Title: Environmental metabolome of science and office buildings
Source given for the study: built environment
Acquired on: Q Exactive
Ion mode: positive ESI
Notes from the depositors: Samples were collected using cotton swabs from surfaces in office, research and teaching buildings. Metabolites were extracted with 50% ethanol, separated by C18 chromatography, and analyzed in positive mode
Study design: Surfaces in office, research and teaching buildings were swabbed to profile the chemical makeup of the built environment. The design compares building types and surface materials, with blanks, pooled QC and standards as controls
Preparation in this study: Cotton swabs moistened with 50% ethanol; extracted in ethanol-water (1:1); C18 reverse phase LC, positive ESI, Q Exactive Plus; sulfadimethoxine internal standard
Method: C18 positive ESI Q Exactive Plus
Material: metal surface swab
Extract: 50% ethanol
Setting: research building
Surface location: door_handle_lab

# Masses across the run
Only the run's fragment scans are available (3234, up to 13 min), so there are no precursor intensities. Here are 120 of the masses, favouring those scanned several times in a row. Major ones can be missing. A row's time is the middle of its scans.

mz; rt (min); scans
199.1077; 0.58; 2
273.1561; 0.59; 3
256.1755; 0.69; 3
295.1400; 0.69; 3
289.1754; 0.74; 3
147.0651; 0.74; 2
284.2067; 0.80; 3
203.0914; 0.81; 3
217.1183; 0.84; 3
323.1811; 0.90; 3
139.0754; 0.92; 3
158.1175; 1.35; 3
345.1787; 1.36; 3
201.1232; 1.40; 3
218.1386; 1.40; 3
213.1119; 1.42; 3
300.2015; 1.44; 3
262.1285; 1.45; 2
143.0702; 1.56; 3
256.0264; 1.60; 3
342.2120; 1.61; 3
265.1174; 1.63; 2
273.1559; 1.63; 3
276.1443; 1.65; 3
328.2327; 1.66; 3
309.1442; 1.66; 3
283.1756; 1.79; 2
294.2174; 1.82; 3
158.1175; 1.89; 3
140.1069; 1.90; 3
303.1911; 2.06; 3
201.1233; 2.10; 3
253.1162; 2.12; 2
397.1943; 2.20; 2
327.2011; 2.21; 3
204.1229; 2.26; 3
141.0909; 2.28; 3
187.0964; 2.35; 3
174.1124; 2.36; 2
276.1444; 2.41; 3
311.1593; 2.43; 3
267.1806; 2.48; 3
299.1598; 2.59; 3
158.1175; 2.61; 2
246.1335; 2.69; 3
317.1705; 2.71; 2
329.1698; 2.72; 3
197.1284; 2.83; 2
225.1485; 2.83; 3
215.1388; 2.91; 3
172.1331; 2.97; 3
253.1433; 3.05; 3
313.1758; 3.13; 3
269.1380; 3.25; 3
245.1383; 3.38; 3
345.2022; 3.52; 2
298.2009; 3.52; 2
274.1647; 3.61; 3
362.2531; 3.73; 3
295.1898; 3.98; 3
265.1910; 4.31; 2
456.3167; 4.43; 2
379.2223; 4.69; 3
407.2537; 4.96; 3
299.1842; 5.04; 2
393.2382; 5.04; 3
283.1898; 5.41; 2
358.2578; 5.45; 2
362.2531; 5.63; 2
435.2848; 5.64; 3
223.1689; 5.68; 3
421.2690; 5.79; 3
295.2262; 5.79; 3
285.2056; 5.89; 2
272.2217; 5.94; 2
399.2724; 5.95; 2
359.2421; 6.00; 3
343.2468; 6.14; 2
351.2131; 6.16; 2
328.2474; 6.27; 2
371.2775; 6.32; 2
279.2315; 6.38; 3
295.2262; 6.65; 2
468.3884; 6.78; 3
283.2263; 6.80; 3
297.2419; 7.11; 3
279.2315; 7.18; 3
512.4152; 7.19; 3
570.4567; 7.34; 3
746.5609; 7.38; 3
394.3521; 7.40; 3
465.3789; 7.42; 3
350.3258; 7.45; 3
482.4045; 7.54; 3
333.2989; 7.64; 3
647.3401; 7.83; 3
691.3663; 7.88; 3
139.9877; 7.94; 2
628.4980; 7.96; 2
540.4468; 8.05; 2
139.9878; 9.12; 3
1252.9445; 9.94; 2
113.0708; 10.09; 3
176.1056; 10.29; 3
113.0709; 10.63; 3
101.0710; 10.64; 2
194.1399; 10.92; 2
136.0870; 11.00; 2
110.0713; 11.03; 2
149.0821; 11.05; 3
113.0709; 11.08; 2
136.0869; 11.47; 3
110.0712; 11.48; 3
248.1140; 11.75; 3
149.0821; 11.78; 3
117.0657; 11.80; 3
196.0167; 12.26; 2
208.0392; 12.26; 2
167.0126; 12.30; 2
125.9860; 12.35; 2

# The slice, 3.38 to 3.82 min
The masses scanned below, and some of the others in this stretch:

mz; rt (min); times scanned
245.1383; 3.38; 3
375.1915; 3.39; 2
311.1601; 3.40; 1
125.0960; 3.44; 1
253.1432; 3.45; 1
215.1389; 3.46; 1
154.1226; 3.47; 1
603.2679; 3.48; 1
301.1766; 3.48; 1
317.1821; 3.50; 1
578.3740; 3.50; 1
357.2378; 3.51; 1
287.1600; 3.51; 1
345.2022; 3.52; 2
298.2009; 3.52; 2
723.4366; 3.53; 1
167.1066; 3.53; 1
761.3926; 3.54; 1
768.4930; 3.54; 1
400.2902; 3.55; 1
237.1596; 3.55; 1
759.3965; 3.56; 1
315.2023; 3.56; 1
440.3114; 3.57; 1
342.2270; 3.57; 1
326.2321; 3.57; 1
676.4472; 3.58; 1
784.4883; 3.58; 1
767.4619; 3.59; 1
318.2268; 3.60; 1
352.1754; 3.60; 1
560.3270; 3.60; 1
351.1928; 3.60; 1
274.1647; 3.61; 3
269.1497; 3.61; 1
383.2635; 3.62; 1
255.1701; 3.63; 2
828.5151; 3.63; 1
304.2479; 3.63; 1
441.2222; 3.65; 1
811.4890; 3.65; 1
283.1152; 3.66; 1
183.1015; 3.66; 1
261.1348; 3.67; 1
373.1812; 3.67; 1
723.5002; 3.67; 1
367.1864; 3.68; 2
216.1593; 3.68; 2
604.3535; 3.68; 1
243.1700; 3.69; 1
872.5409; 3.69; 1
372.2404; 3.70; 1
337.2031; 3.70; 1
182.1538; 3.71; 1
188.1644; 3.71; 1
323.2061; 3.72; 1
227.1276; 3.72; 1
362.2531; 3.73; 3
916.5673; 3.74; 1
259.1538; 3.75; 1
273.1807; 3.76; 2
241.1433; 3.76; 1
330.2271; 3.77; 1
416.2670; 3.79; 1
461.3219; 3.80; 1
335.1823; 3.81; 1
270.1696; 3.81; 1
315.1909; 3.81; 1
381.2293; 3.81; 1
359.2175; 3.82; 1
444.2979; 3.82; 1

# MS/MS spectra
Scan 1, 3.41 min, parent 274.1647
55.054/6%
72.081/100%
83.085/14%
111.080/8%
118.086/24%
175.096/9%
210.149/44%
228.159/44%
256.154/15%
C13H24NO5+; most likely C13H23NO5 as [M+H]+. No structure assigned. Likely class: Carboxylic acids and derivatives.
Ranked candidates for C13H23NO5 [M+H]+: 0.15 CC(C)C(NC(=O)CCCCCCC(=O)O)C(=O)O (in silico); 0.85 something else
Peak assignments: m/z 55.054 C4H7+; m/z 72.081 C4H10N+; m/z 83.085 C6H11+; m/z 111.080 C7H11O+; m/z 118.086 C5H12NO2+; m/z 175.096 C8H15O4+ (loss of C5H9NO); m/z 210.149 C12H20NO2+ (loss of CH2O2 + H2O); m/z 228.159 C12H22NO3+ (loss of CH2O2); m/z 256.154 C13H22NO4+ (loss of H2O)

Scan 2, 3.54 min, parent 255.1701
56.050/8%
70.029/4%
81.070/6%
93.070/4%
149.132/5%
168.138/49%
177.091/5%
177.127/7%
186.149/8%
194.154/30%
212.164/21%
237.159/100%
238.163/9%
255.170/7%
Ion formula C13H23N2O3+; adduct and structure open.
Peak assignments: m/z 56.050 C3H6N+; m/z 70.029 C3H4NO+; m/z 81.070 C6H9+; m/z 93.070 C7H9+; m/z 149.132 C11H17+; m/z 168.138 C10H18NO+ (loss of C3H5NO2); m/z 177.091 C11H13O2+; m/z 177.127 C12H17O+ (loss of CH6N2O2); m/z 186.149 C10H20NO2+ (loss of C3H3NO); m/z 194.154 C12H20NO+ (loss of CH3NO2); m/z 212.164 C12H22NO2+ (loss of HNCO); m/z 237.159 C13H21N2O2+ (loss of H2O); m/z 255.170 precursor

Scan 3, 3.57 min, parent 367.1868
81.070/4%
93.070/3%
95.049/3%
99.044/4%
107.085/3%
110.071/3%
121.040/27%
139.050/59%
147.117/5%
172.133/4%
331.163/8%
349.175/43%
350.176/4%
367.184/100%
Tentative composition C18H27N2O6+.
Peak assignments: m/z 81.070 C6H9+; m/z 93.070 C7H9+; m/z 95.049 C6H7O+; m/z 99.044 C5H7O2+; m/z 107.085 C8H11+; m/z 121.040 C6H5N2O+; m/z 139.050 C6H7N2O2+; m/z 147.117 C11H15+; m/z 172.133 C9H18NO2+; m/z 349.175 C18H25N2O5+ (loss of H2O); m/z 367.184 precursor

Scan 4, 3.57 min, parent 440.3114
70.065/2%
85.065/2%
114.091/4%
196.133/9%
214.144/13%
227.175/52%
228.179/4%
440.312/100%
Ranked ion formulas (unconfirmed): C23H42N3O5+, score 0.59. Top candidate: [M+H]+ of C23H41N3O5. Assuming C23H42N3O5+: fragment formulas: 227.175 C12H23N2O2+, 214.144 C11H20NO3+, 196.133 C11H18NO2+, 114.091 C6H12NO+, 85.065 C5H9O+, 70.065 C4H8N+. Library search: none.

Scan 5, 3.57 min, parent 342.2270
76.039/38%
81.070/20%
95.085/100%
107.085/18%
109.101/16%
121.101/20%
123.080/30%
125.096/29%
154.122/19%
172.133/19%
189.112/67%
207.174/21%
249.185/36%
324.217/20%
C18H32NO5+; most likely C18H31NO5 as [M+H]+. No structure assigned. Likely class: Carboxylic acids and derivatives.
Peak assignments: m/z 76.039 C2H6NO2+; m/z 81.070 C6H9+; m/z 95.085 C7H11+; m/z 107.085 C8H11+; m/z 109.101 C8H13+; m/z 121.101 C9H13+; m/z 123.080 C8H11O+; m/z 125.096 C8H13O+; m/z 154.122 C9H16NO+; m/z 172.133 C9H18NO2+; m/z 189.112 C9H17O4+; m/z 207.174 C14H23O+; m/z 249.185 C16H25O2+ (loss of C2H7NO3); m/z 324.217 C18H30NO4+ (loss of H2O)

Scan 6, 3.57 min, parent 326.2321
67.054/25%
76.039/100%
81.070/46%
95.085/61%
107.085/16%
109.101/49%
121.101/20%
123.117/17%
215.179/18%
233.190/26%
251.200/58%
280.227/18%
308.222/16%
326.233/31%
Ion formula C18H32NO4+; adduct and structure open. Likely class: Carboxylic acids and derivatives.
Peak assignments: m/z 67.054 C5H7+; m/z 76.039 C2H6NO2+; m/z 81.070 C6H9+; m/z 95.085 C7H11+; m/z 107.085 C8H11+; m/z 109.101 C8H13+; m/z 121.101 C9H13+; m/z 123.117 C9H15+; m/z 215.179 C16H23+; m/z 233.190 C16H25O+ (loss of C2H7NO3); m/z 251.200 C16H27O2+ (loss of C2H5NO2); m/z 280.227 C17H30NO2+ (loss of CH2O2); m/z 308.222 C18H30NO3+ (loss of H2O); m/z 326.233 precursor

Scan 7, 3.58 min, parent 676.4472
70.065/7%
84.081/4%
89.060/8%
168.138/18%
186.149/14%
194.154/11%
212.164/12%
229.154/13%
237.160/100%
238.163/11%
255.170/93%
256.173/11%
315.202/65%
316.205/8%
Low-mass fragments fit 168.138 C10H18NO+, 89.060 C4H9O2+, 70.065 C4H8N+. No formula scored well. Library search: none.

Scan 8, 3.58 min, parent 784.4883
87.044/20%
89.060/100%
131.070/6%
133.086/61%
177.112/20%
[M+NH4]+ of C34H70O18, probably HO-PEG17-OH, OCCOCCOCCOCCOCCOCCOCCOCCOCCOCCOCCOCCOCCOCCOCCOCCOCCO. Likely class: Organooxygen compounds.
Ranked candidates for C34H70O18 [M+NH4]+: 0.87 HO-PEG17-OH, OCCOCCOCCOCCOCCOCCOCCOCCOCCOCCOCCOCCOCCOCCOCCOCCOCCO; 0.13 something else
Peak assignments: m/z 87.044 C4H7O2+; m/z 89.060 C4H9O2+ (piece *CCOCCO); m/z 131.070 C6H11O3+; m/z 133.086 C6H13O3+ (piece *CCOCCOCCO); m/z 177.112 C8H17O4+ (piece *CCOCCOCCOCCO)

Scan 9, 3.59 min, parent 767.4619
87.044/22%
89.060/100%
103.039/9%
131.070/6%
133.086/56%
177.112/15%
Comes out with scan 8, and together they fit one molecule, C34H70O18, as [M+NH4]+ there and [M+H]+ here. [M+H]+ of C34H70O18; best candidate, uncertain: HO-PEG17-OH, OCCOCCOCCOCCOCCOCCOCCOCCOCCOCCOCCOCCOCCOCCOCCOCCOCCO. Likely class: Organooxygen compounds.
Ranked candidates for C34H70O18 [M+H]+: 0.54 HO-PEG17-OH, OCCOCCOCCOCCOCCOCCOCCOCCOCCOCCOCCOCCOCCOCCOCCOCCOCCO; 0.46 something else
Peak assignments: m/z 87.044 C4H7O2+; m/z 89.060 C4H9O2+; m/z 103.039 C4H7O3+; m/z 131.070 C6H11O3+; m/z 133.086 C6H13O3+; m/z 177.112 C8H17O4+

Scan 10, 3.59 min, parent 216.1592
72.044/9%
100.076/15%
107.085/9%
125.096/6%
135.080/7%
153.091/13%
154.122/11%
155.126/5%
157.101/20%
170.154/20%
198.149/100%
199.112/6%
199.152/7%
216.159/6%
C11H22NO3+; most likely C11H21NO3 as [M+H]+. No structure assigned.
Ranked candidates for C11H21NO3 [M+H]+: 0.19 CN(C)C(=O)CCCCCCCC(=O)O (in silico); 0.81 something else
Peak assignments: m/z 72.044 C3H6NO+; m/z 100.076 C5H10NO+; m/z 107.085 C8H11+; m/z 125.096 C8H13O+ (loss of C3H9NO2); m/z 135.080 C9H11O+; m/z 153.091 C9H13O2+; m/z 154.122 C9H16NO+ (loss of C2H6O2); m/z 170.154 C10H20NO+ (loss of CH2O2); m/z 198.149 C11H20NO2+ (loss of H2O); m/z 216.159 precursor

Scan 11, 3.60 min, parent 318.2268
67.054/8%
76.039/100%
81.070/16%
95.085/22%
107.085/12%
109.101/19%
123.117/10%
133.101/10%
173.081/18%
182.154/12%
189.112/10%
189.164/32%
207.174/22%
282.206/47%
C16H32NO5+; most likely C16H31NO5 as [M+H]+. No structure assigned. Likely class: Carboxylic acids and derivatives.
Peak assignments: m/z 67.054 C5H7+; m/z 76.039 C2H6NO2+; m/z 81.070 C6H9+; m/z 95.085 C7H11+; m/z 107.085 C8H11+; m/z 109.101 C8H13+; m/z 123.117 C9H15+; m/z 133.101 C10H13+; m/z 173.081 C8H13O4+; m/z 182.154 C11H20NO+; m/z 189.112 C9H17O4+; m/z 189.164 C14H21+; m/z 207.174 C14H23O+; m/z 282.206 C16H28NO3+ (loss of 2 H2O)

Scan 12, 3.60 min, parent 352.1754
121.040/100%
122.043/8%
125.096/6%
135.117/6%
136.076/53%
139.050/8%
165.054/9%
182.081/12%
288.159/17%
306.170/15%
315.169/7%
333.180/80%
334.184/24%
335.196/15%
Tentative composition C18H26NO6+. Some main peaks are unassigned, so the spectrum may be mixed.

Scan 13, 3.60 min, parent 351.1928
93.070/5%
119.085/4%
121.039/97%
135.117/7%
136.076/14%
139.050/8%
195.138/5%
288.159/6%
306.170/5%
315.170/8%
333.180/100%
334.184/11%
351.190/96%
Low-mass fragments fit 139.050 C6H7N2O2+, 136.076 C8H10NO+, 135.117 C10H15+. No formula scored well. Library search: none.

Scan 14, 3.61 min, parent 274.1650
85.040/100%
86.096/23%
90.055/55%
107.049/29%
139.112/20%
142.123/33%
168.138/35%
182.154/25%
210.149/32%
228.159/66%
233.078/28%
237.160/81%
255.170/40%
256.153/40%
Tentative composition C13H24NO5+.
Peak assignments: m/z 86.096 C5H12N+; m/z 90.055 C3H8NO2+; m/z 107.049 C7H7O+; m/z 139.112 C9H15O+; m/z 142.123 C8H16NO+; m/z 168.138 C10H18NO+; m/z 182.154 C11H20NO+ (loss of C2H4O4); m/z 210.149 C12H20NO2+ (loss of CH2O2 + H2O); m/z 228.159 C12H22NO3+ (loss of CH2O2)

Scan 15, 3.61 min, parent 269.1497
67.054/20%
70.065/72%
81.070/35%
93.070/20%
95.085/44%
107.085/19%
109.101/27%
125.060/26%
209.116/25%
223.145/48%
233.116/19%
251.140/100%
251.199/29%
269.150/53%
Tentative composition C13H21N2O4+. The call may need more than this one scan.
Peak assignments: m/z 67.054 C5H7+; m/z 70.065 C4H8N+; m/z 81.070 C6H9+; m/z 93.070 C7H9+; m/z 95.085 C7H11+; m/z 107.085 C8H11+; m/z 109.101 C8H13+; m/z 125.060 C7H9O2+; m/z 209.116 C12H17O3+ (loss of CH4N2O); m/z 223.145 C12H19N2O2+ (loss of CH2O2); m/z 269.150 precursor

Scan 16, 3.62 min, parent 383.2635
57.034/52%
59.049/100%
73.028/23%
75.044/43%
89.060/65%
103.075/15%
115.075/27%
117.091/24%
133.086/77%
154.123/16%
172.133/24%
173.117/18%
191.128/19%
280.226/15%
Low-mass fragments fit 173.117 C9H17O3+, 172.133 C9H18NO2+, 154.123 C9H16NO+, 133.086 C6H13O3+, 117.091 C6H13O2+, 115.075 C6H11O2+, 103.075 C5H11O2+, 89.060 C4H9O2+, 75.044 C3H7O2+, 73.028 C3H5O2+, 59.049 C3H7O+, 57.034 C3H5O+. Commonly read as 133.086 (polyethylene glycol unit), 89.060 (polyethylene glycol unit), though other structures fit. No formula scored well. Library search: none.

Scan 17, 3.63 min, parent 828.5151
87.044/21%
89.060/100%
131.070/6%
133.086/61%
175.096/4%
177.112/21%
[M+NH4]+ of C36H74O19, probably OCCOCCOCCOCCOCCOCCOCCOCCOCCOCCOCCOCCOCCOCCOCCOCCOCCOCCO. Likely class: Organooxygen compounds.
Ranked candidates for C36H74O19 [M+NH4]+: 0.70 OCCOCCOCCOCCOCCOCCOCCOCCOCCOCCOCCOCCOCCOCCOCCOCCOCCOCCO; 0.30 something else
Peak assignments: m/z 87.044 C4H7O2+; m/z 89.060 C4H9O2+ (piece *CCOCCO); m/z 131.070 C6H11O3+; m/z 133.086 C6H13O3+ (piece *CCOCCOCCO); m/z 175.096 C8H15O4+; m/z 177.112 C8H17O4+ (piece *CCOCCOCCOCCO)

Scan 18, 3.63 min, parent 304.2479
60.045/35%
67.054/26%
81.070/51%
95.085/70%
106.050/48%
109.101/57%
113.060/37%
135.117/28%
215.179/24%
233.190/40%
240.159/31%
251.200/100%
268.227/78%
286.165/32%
Tentative composition C16H34NO4+.
Peak assignments: m/z 60.045 C2H6NO+; m/z 67.054 C5H7+; m/z 81.070 C6H9+; m/z 95.085 C7H11+; m/z 106.050 C3H8NO3+; m/z 109.101 C8H13+; m/z 113.060 C6H9O2+; m/z 135.117 C10H15+; m/z 215.179 C16H23+; m/z 233.190 C16H25O+; m/z 251.200 C16H27O2+ (loss of 2 H2O + NH3); m/z 268.227 C16H30NO2+ (loss of 2 H2O)

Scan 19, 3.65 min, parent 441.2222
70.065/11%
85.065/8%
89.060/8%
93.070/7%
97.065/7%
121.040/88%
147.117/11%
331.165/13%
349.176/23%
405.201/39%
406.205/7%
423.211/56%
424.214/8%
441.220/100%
Tentative composition C21H33N2O8+.
Peak assignments: m/z 70.065 C4H8N+; m/z 85.065 C5H9O+; m/z 89.060 C4H9O2+; m/z 93.070 C7H9+; m/z 97.065 C6H9O+; m/z 121.040 C6H5N2O+; m/z 147.117 C11H15+; m/z 331.165 C18H23N2O4+; m/z 349.176 C18H25N2O5+ (loss of C3H8O3); m/z 405.201 C21H29N2O6+ (loss of 2 H2O); m/z 423.211 C21H31N2O7+ (loss of H2O); m/z 441.220 precursor

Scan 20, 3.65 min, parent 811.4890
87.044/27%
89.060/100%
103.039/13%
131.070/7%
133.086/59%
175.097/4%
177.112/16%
Elutes with scan 17, and the two masses fit one molecule, C36H74O19, as [M+NH4]+ there and [M+H]+ here. That would make the ion C36H75O19+.
Peak assignments: m/z 87.044 C4H7O2+; m/z 89.060 C4H9O2+; m/z 103.039 C4H7O3+; m/z 131.070 C6H11O3+; m/z 133.086 C6H13O3+; m/z 175.097 C8H15O4+; m/z 177.112 C8H17O4+

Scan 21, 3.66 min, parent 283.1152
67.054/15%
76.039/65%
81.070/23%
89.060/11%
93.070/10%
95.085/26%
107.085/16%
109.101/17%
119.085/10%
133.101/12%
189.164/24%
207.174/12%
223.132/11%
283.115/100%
C12H20NaO6+; most likely C12H20O6 as [M+Na]+. No structure assigned. Another ion of the same compound would help confirm this.
Peak assignments: m/z 67.054 C5H7+; m/z 81.070 C6H9+; m/z 89.060 C4H9O2+; m/z 93.070 C7H9+; m/z 95.085 C7H11+; m/z 107.085 C8H11+; m/z 109.101 C8H13+; m/z 119.085 C9H11+; m/z 133.101 C10H13+; m/z 283.115 precursor

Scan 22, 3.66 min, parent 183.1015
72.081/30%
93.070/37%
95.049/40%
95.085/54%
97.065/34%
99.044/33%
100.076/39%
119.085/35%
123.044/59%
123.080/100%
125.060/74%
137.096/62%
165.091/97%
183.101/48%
Ion formula C10H15O3+; adduct and structure open.
Peak assignments: m/z 93.070 C7H9+ (loss of C3H6O3); m/z 95.049 C6H7O+ (loss of C4H8O2); m/z 95.085 C7H11+ (loss of C3H4O3); m/z 97.065 C6H9O+ (loss of C4H6O2); m/z 99.044 C5H7O2+ (loss of C5H8O); m/z 119.085 C9H11+ (loss of CH2O2 + H2O); m/z 123.044 C7H7O2+ (loss of C3H8O); m/z 123.080 C8H11O+ (loss of C2H4O2); m/z 125.060 C7H9O2+ (loss of C3H6O); m/z 137.096 C9H13O+ (loss of CH2O2); m/z 165.091 C10H13O2+ (loss of H2O); m/z 183.101 precursor

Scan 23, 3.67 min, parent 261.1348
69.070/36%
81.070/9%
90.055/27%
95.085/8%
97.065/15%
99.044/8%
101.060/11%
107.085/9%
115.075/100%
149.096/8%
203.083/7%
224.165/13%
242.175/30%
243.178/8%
Low-mass fragments fit 115.075 C6H11O2+, 107.085 C8H11+, 101.060 C5H9O2+, 99.044 C5H7O2+, 97.065 C6H9O+, 95.085 C7H11+, 90.055 C3H8NO2+, 81.070 C6H9+, 69.070 C5H9+. No formula scored well. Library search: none.

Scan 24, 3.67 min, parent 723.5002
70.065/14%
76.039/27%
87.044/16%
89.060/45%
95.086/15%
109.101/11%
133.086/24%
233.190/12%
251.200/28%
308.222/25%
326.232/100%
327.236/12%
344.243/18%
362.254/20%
Ion formula C36H71N2O12+; adduct and structure open.
Ranked candidates for C18H35NO6 [2M+H]+: 0.13 O=C(O)CNC(=O)CCCCCCCC(O)C(O)CCCCCCO (in silico); 0.87 something else
Peak assignments: m/z 70.065 C4H8N+; m/z 76.039 C2H6NO2+; m/z 87.044 C4H7O2+; m/z 89.060 C4H9O2+; m/z 95.086 C7H11+; m/z 109.101 C8H13+; m/z 133.086 C6H13O3+; m/z 233.190 C16H25O+; m/z 251.200 C16H27O2+; m/z 308.222 C18H30NO3+; m/z 326.232 C18H32NO4+; m/z 344.243 C18H34NO5+; m/z 362.254 C18H36NO6+

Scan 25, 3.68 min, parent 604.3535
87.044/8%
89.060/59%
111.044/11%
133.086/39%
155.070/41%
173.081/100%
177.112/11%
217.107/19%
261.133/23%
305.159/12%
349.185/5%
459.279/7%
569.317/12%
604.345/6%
C26H54NO14+; most likely C26H50O14 as [M+NH4]+. No structure assigned.
Ranked candidates for C26H50O14 [M+NH4]+: 0.43 O=C(O)CCCCC(=O)OCCOCCOCCOCCOCCOCCOCCOCCOCCOCCO; 0.57 something else
Peak assignments: m/z 87.044 C4H7O2+; m/z 89.060 C4H9O2+; m/z 111.044 C6H7O2+; m/z 133.086 C6H13O3+; m/z 155.070 C8H11O3+; m/z 173.081 C8H13O4+; m/z 177.112 C8H17O4+; m/z 217.107 C10H17O5+; m/z 261.133 C12H21O6+; m/z 305.159 C14H25O7+; m/z 459.279 C20H43O11+; m/z 569.317 C26H49O13+ (loss of H2O + NH3)

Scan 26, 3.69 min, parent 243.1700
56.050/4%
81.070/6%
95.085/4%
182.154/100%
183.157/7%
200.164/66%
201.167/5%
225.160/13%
C12H23N2O3+; most likely C12H22N2O3 as [M+H]+. No structure assigned.
Peak assignments: m/z 56.050 C3H6N+; m/z 81.070 C6H9+; m/z 95.085 C7H11+; m/z 182.154 C11H20NO+ (loss of CH3NO2); m/z 200.164 C11H22NO2+ (loss of HNCO); m/z 225.160 C12H21N2O2+ (loss of H2O)

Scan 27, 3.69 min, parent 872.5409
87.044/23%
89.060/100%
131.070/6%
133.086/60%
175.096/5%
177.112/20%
[M+NH4]+ of C38H78O20, probably OCCOCCOCCOCCOCCOCCOCCOCCOCCOCCOCCOCCOCCOCCOCCOCCOCCOCCOCCO. Likely class: Organooxygen compounds.
Ranked candidates for C38H78O20 [M+NH4]+: 0.73 OCCOCCOCCOCCOCCOCCOCCOCCOCCOCCOCCOCCOCCOCCOCCOCCOCCOCCOCCO; 0.27 something else
Peak assignments: m/z 87.044 C4H7O2+; m/z 89.060 C4H9O2+ (piece *CCOCCO); m/z 131.070 C6H11O3+; m/z 133.086 C6H13O3+ (piece *CCOCCOCCO); m/z 175.096 C8H15O4+; m/z 177.112 C8H17O4+ (piece *CCOCCOCCOCCO)

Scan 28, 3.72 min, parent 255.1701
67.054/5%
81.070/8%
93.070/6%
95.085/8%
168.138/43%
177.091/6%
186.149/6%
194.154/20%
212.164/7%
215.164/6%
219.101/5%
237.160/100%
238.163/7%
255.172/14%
Ion formula C13H23N2O3+; adduct and structure open.
Peak assignments: m/z 67.054 C5H7+; m/z 81.070 C6H9+; m/z 93.070 C7H9+; m/z 95.085 C7H11+; m/z 168.138 C10H18NO+ (loss of C3H5NO2); m/z 177.091 C11H13O2+; m/z 186.149 C10H20NO2+ (loss of C3H3NO); m/z 194.154 C12H20NO+ (loss of CH3NO2); m/z 212.164 C12H22NO2+ (loss of HNCO); m/z 215.164 C12H23O3+ (loss of CN2); m/z 237.160 C13H21N2O2+ (loss of H2O); m/z 255.172 precursor

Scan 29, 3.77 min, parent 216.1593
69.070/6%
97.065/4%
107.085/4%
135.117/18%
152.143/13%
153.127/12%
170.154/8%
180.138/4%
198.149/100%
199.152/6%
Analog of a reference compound (CCCC(C)CC(CN)CC(=O)O); mass difference +27.9949, +CO. Formula C11H21NO3, [M+H]+. The scaffold is a hypothesis.
Peak assignments: m/z 69.070 C5H9+; m/z 97.065 C6H9O+; m/z 107.085 C8H11+; m/z 135.117 C10H15+; m/z 152.143 C10H18N+ (loss of CH2O2 + H2O); m/z 153.127 C10H17O+ (loss of CH5NO2); m/z 170.154 C10H20NO+ (loss of CH2O2); m/z 180.138 C11H18NO+ (loss of 2 H2O); m/z 198.149 C11H20NO2+ (loss of H2O)

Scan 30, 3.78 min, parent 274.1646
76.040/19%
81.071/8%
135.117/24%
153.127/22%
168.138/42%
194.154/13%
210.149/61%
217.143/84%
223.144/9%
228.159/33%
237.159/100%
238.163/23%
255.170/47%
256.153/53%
C13H24NO5+; most likely C13H23NO5 as [M+H]+. No structure assigned. Likely class: Carboxylic acids and derivatives.
Ranked candidates for C13H23NO5 [M+H]+: 0.19 O=C(O)CCCCCCCCCC(=O)NCC(=O)O (in silico); 0.81 something else
Peak assignments: m/z 135.117 C10H15+; m/z 153.127 C10H17O+; m/z 168.138 C10H18NO+; m/z 194.154 C12H20NO+ (loss of CH4O4); m/z 210.149 C12H20NO2+ (loss of CH2O2 + H2O); m/z 217.143 C11H21O4+ (loss of C2H3NO); m/z 228.159 C12H22NO3+ (loss of CH2O2)

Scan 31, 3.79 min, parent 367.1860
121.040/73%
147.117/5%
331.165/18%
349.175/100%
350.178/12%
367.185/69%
Tentative composition C18H27N2O6+.
Peak assignments: m/z 121.040 C6H5N2O+; m/z 147.117 C11H15+; m/z 331.165 C18H23N2O4+ (loss of 2 H2O); m/z 349.175 C18H25N2O5+ (loss of H2O); m/z 367.185 precursor

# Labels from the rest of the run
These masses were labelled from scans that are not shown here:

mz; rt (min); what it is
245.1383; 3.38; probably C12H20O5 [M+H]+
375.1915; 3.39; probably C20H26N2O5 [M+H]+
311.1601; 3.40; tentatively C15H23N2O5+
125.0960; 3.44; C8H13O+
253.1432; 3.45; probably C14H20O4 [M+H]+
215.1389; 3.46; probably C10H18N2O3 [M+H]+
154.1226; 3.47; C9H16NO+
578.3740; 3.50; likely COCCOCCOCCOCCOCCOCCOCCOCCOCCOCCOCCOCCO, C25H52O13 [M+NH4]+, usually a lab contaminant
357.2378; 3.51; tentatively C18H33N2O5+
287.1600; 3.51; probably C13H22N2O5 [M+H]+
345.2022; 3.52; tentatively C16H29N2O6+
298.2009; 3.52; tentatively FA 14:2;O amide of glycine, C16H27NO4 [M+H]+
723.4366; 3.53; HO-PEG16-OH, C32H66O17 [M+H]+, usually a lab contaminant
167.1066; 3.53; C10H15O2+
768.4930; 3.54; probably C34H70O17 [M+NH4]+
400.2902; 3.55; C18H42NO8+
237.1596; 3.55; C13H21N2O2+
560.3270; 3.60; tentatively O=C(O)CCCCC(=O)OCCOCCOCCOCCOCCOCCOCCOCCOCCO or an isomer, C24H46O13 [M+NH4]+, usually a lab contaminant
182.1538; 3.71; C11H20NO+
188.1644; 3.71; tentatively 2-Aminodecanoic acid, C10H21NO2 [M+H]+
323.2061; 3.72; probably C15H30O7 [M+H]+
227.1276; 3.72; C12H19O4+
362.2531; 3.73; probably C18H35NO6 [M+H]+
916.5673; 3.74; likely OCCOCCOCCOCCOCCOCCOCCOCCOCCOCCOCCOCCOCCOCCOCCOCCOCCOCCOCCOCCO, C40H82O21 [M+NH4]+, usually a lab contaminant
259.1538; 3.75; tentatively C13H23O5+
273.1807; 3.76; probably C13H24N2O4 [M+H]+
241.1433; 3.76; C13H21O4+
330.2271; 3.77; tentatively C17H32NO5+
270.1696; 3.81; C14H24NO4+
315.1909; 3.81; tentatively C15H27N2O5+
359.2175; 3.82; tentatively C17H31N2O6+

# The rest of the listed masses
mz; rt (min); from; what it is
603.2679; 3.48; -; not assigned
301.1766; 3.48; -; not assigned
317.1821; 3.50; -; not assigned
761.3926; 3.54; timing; probably [M+K]+ of the molecule that gives 723.4366 (HO-PEG16-OH), usually a lab contaminant
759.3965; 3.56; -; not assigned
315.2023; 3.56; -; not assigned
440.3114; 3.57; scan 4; not assigned
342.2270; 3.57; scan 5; probably C18H31NO5 [M+H]+
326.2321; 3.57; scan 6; C18H32NO4+
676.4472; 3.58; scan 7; not assigned
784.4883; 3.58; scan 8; likely HO-PEG17-OH, C34H70O18 [M+NH4]+, usually a lab contaminant
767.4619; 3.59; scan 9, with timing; probably [M+H]+ of the molecule that gives 784.4883 (likely HO-PEG17-OH), usually a lab contaminant
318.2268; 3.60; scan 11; probably C16H31NO5 [M+H]+
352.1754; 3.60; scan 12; tentatively C18H26NO6+ (the spectrum may be mixed)
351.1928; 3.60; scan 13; not assigned
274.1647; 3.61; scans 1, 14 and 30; probably C13H23NO5 [M+H]+
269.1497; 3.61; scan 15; tentatively C13H21N2O4+
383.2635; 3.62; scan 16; not assigned
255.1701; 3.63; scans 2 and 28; C13H23N2O3+
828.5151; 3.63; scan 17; likely OCCOCCOCCOCCOCCOCCOCCOCCOCCOCCOCCOCCOCCOCCOCCOCCOCCOCCO, C36H74O19 [M+NH4]+, usually a lab contaminant
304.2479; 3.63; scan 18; tentatively C16H34NO4+
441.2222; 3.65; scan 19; tentatively C21H33N2O8+
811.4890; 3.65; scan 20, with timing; probably [M+H]+ of the molecule that gives 828.5151 (C36H74O19), usually a lab contaminant
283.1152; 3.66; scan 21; probably C12H20O6 [M+Na]+
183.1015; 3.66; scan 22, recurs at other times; C10H15O3+ (perhaps background, or a peak's tail)
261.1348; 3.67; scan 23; not assigned
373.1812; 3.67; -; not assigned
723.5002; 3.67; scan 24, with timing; probably [2M+H]+ of the molecule that gives 362.2531 (C18H35NO6)
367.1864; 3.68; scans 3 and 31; tentatively C18H27N2O6+
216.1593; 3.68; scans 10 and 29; probably C11H21NO3 [M+H]+
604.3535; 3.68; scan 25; probably C26H50O14 [M+NH4]+
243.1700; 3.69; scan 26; probably C12H22N2O3 [M+H]+
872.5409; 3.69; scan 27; likely OCCOCCOCCOCCOCCOCCOCCOCCOCCOCCOCCOCCOCCOCCOCCOCCOCCOCCOCCO, C38H78O20 [M+NH4]+, usually a lab contaminant
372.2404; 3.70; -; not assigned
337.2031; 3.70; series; probably an ethoxylated polymer, in a series with steps of C2H4O
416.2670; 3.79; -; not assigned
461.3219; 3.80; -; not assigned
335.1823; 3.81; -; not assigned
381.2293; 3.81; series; probably an ethoxylated polymer, in a series with steps of C2H4O
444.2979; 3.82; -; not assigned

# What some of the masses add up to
- At 3.53 min, 2 masses probably come from one molecule, HO-PEG16-OH (C32H66O17), usually a lab contaminant: 723.4366 [M+H]+ and 761.3926 [M+K]+.
- At 3.58 min, 2 masses probably come from one molecule, likely HO-PEG17-OH (C34H70O18), usually a lab contaminant: 784.4883 [M+NH4]+ and 767.4619 [M+H]+.
- At 3.63 min, 2 masses probably come from one molecule, likely OCCOCCOCCOCCOCCOCCOCCOCCOCCOCCOCCOCCOCCOCCOCCOCCOCCOCCO (C36H74O19), usually a lab contaminant: 828.5151 [M+NH4]+ and 811.4890 [M+H]+.
- At 3.73 min, 2 masses probably come from one molecule, C18H35NO6: 362.2531 [M+H]+ and 723.5002 [2M+H]+.